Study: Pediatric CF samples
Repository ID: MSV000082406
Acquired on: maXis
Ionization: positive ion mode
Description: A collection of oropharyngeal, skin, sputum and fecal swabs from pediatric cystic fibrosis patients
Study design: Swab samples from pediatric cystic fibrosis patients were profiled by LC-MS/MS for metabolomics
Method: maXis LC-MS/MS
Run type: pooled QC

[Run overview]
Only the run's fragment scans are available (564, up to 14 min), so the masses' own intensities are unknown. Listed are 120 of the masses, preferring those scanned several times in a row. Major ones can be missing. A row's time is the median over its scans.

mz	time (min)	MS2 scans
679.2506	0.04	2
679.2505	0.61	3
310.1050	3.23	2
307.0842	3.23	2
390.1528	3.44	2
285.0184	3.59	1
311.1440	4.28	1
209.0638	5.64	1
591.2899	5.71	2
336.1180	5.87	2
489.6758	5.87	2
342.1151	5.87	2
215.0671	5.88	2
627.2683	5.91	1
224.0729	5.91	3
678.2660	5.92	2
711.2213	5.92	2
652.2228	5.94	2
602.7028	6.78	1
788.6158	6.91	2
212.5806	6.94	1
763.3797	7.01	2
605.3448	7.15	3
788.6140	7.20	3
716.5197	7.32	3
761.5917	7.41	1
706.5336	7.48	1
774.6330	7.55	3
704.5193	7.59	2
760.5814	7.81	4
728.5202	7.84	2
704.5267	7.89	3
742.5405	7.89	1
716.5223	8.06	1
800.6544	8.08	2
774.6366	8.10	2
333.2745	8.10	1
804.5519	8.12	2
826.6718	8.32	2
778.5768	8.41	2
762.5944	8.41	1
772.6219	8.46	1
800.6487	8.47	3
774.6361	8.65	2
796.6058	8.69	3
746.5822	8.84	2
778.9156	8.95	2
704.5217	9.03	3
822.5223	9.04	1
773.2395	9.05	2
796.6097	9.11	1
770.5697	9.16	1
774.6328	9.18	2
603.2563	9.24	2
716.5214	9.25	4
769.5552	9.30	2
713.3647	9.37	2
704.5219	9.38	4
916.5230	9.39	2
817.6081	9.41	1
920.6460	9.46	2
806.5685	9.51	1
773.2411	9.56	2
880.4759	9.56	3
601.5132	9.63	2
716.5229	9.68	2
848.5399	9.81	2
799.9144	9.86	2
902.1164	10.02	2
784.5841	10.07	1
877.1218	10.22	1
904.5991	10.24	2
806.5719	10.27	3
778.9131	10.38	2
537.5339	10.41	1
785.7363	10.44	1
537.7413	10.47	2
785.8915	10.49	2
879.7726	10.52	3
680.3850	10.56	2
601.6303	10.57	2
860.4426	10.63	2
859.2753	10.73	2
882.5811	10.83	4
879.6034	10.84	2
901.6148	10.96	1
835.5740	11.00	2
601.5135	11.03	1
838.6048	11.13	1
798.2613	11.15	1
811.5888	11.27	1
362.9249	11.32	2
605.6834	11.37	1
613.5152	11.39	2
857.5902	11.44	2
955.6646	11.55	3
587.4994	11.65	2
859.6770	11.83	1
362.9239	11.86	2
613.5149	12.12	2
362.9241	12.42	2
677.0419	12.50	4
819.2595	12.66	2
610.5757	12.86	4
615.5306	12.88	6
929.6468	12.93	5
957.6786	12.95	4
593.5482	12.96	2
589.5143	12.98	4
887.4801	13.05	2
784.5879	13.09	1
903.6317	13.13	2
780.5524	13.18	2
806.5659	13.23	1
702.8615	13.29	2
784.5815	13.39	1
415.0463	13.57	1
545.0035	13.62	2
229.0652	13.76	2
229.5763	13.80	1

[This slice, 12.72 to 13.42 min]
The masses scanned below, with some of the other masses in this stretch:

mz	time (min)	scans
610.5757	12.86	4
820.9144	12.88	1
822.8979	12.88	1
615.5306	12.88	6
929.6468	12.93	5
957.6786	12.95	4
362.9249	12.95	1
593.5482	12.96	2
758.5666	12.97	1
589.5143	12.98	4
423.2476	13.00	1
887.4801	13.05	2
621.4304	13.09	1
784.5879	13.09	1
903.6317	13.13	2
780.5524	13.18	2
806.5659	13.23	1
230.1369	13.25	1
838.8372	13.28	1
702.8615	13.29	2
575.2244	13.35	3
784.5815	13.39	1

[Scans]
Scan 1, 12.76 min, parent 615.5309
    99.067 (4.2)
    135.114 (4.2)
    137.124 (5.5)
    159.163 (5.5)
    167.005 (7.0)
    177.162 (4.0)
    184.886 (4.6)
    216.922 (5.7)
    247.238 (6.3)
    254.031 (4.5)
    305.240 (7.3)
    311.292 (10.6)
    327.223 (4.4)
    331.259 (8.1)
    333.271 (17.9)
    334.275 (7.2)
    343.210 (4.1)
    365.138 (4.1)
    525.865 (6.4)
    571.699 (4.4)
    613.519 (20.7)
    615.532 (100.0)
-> Tentative composition C38H72NaO4+. A better scan would help confirm this.

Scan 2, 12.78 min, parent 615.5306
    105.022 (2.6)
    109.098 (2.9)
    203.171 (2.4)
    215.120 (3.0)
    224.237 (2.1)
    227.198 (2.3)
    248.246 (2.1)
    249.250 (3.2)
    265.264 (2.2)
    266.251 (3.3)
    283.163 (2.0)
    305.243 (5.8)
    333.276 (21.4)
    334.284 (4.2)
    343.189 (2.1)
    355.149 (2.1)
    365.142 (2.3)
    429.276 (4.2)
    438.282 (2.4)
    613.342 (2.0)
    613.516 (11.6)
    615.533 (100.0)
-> Tentative composition C38H72NaO4+.

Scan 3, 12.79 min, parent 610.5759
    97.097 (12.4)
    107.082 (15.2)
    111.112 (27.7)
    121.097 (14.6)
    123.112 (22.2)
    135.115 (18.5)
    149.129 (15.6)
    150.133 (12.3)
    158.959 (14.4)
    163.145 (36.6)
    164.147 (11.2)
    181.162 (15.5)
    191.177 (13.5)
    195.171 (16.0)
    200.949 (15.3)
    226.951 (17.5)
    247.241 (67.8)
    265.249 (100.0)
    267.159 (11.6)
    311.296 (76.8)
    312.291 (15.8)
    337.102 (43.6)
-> Tentative composition C38H76NO4+. Some main peaks are unassigned, so the spectrum may be mixed.

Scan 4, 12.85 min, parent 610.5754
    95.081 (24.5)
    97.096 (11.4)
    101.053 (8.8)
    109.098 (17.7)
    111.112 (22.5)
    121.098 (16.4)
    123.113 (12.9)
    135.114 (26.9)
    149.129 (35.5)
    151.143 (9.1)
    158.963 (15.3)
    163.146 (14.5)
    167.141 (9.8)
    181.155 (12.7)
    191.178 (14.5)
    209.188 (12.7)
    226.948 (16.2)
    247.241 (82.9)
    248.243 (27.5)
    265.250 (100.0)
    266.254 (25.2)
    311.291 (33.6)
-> Composition C38H76NO4+; not identified further. Some main peaks are unassigned, so the spectrum may be mixed.

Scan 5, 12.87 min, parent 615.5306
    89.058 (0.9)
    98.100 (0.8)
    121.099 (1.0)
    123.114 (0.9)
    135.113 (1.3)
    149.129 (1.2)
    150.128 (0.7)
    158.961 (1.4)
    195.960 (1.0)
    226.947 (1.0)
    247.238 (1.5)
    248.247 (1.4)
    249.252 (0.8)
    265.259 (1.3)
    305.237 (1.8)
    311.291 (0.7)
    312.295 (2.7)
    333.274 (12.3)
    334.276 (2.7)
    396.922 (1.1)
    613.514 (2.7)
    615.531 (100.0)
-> Tentative composition C38H72NaO4+.

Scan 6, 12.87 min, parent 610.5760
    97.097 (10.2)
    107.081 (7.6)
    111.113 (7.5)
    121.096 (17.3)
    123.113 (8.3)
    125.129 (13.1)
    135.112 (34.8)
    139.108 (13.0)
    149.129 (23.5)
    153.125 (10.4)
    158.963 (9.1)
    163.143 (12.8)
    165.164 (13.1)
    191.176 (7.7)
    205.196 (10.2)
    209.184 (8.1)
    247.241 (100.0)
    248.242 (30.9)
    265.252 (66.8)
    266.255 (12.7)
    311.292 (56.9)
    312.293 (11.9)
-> Tentatively 8-[(Z)-octadec-9-enoyl]oxyicosanoic acid, CCCCCCCCC=CCCCCCCCC(=O)OC(CCCCCCCCCCCC)CCCCCCC(=O)O or a related isomer (C38H72O4, [M+NH4]+).
Peak formulas, by exact mass:
  311.292 = C20H39O2+
  265.252 = C18H33O+
  247.241 = C18H31+
  165.164 = C12H21+

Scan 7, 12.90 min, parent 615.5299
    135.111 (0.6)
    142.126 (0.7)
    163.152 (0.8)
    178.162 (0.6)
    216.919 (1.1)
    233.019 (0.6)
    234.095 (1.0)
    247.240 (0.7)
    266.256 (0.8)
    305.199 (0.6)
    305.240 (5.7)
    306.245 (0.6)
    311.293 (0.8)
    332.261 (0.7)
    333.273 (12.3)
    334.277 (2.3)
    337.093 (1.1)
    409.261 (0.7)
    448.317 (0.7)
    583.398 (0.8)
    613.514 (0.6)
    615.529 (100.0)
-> Comes out with scan 6, and together they fit one molecule, C38H72O4, as [M+NH4]+ there and [M+Na]+ here. The ion is then C38H72NaO4+.

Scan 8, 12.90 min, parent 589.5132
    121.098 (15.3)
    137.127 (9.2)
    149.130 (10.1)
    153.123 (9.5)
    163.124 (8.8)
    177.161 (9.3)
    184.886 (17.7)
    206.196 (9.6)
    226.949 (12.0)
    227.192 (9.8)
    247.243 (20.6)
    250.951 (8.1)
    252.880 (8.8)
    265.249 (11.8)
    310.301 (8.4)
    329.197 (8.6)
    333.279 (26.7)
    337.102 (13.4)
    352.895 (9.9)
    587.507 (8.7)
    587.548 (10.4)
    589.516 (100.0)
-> Tentative composition C36H70NaO4+. A better scan would help confirm this.

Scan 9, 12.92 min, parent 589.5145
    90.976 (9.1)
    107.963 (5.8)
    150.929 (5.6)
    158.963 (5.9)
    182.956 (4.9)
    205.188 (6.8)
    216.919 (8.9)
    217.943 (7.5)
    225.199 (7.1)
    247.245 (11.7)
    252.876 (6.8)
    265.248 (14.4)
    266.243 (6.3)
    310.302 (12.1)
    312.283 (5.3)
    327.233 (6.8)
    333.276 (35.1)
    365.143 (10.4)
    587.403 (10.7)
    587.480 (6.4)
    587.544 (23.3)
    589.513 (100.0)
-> Tentative composition C36H70NaO4+. A better scan would help confirm this.

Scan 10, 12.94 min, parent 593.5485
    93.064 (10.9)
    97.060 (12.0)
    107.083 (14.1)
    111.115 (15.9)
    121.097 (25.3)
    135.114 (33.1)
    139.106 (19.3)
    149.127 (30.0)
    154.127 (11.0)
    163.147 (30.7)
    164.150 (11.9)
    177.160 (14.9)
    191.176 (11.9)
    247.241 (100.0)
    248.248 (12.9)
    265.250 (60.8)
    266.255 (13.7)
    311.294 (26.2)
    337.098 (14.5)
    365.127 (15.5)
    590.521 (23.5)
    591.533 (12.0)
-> Composition C38H73O4+; not identified further. Some main peaks are unassigned, so the spectrum may be mixed.

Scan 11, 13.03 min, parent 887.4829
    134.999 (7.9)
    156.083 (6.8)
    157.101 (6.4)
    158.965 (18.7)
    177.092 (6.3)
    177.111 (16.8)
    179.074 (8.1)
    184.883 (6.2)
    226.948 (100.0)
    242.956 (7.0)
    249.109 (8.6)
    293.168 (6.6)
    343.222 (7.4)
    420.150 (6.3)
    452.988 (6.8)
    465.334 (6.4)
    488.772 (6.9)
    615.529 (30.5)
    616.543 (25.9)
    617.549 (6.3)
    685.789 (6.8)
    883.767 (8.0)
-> Small ions: 157.101 C12H13+.

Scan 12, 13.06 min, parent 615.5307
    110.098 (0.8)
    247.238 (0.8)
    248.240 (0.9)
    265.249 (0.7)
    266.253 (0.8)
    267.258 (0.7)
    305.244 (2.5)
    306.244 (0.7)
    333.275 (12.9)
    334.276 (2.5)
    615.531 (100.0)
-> Elutes with scan 6, and together they fit one molecule, C38H72O4, as [M+NH4]+ there and [M+Na]+ here. Going by this scan only: [M+Na]+ of C38H72O4: 12-[(Z)-icos-11-enoyl]oxyoctadecanoic acid, CCCCCCCCC=CCCCCCCCCCC(=O)OC(CCCCCC)CCCCCCCCCCC(=O)O, or an isomer much like it.
Peak formulas, by exact mass:
  615.531 = precursor
  333.275 = C20H38NaO2+
  305.244 = C18H34NaO2+
  265.249 = C16H34NaO+

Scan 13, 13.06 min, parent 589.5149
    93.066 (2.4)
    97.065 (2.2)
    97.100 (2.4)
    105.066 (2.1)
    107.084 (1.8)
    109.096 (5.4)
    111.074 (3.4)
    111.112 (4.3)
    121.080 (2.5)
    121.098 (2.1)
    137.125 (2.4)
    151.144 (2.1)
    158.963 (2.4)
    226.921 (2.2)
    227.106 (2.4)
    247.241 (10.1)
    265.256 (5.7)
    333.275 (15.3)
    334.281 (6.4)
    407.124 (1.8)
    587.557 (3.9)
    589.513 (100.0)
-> Composition C36H70NaO4+; not identified further. A better scan would help confirm this.

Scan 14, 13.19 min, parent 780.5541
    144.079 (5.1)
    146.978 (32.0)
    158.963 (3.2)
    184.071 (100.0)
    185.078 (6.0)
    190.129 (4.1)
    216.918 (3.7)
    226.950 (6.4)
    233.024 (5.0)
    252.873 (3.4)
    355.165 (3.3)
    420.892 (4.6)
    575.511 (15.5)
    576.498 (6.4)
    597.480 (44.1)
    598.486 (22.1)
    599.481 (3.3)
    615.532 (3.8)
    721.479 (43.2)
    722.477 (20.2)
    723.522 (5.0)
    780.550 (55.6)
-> Tentative composition C44H79NO8P+.

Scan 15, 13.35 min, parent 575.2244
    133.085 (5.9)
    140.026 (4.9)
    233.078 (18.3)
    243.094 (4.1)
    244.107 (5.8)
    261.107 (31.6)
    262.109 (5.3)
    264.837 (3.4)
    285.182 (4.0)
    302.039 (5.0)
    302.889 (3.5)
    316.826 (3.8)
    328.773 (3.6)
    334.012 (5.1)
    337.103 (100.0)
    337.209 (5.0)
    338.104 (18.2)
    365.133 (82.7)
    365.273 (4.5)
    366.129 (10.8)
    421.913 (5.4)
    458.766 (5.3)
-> Likely formula C31H36O9 ([M+Na]+, ion C31H36NaO9+). A better scan would help confirm this.
Peak formulas, by exact mass:
  365.133 = C20H22NaO5+
  233.078 = C11H14NaO4+

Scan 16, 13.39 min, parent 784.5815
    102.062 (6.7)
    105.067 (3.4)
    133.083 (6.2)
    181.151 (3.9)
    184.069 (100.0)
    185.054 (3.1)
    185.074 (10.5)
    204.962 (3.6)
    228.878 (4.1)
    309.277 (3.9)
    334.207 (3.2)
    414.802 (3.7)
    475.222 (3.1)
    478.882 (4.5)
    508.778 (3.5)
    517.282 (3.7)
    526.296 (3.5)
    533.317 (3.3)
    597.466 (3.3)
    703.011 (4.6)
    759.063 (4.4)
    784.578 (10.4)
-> Tentative composition C44H83NO8P+. Some main peaks are unassigned, so the spectrum may be mixed.

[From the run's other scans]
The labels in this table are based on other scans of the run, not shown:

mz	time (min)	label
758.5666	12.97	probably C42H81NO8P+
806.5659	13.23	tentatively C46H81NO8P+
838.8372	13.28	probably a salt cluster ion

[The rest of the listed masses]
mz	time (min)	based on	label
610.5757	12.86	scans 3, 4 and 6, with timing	tentatively 8-[(Z)-octadec-9-enoyl]oxyicosanoic acid or an isomer, C38H72O4 [M+NH4]+, though it may just be [M+NH4]+ of the molecule that gives 615.5306 (12-[(Z)-icos-11-enoyl]oxyoctadecanoic acid or an isomer)
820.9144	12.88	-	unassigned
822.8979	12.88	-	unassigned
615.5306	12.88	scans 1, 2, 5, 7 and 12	12-[(Z)-icos-11-enoyl]oxyoctadecanoic acid or an isomer, C38H72O4 [M+Na]+
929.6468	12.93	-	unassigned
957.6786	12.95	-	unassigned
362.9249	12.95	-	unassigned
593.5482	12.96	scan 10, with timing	probably [M+H]+ of the molecule that gives 615.5306 (12-[(Z)-icos-11-enoyl]oxyoctadecanoic acid or an isomer)
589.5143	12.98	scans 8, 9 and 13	tentatively C36H70NaO4+
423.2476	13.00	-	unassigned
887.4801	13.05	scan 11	unassigned
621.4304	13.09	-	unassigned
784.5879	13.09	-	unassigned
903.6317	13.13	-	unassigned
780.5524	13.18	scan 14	tentatively C44H79NO8P+
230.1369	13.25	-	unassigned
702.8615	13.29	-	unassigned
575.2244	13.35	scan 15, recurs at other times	probably C31H36O9 [M+Na]+ (perhaps background, or a peak's tail)
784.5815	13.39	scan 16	tentatively C44H83NO8P+ (the spectrum may be mixed)

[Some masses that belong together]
- At 12.88 min, 2 masses probably come from one molecule, 12-[(Z)-icos-11-enoyl]oxyoctadecanoic acid or an isomer (C38H72O4): 615.5306 [M+Na]+ and 593.5482 [M+H]+.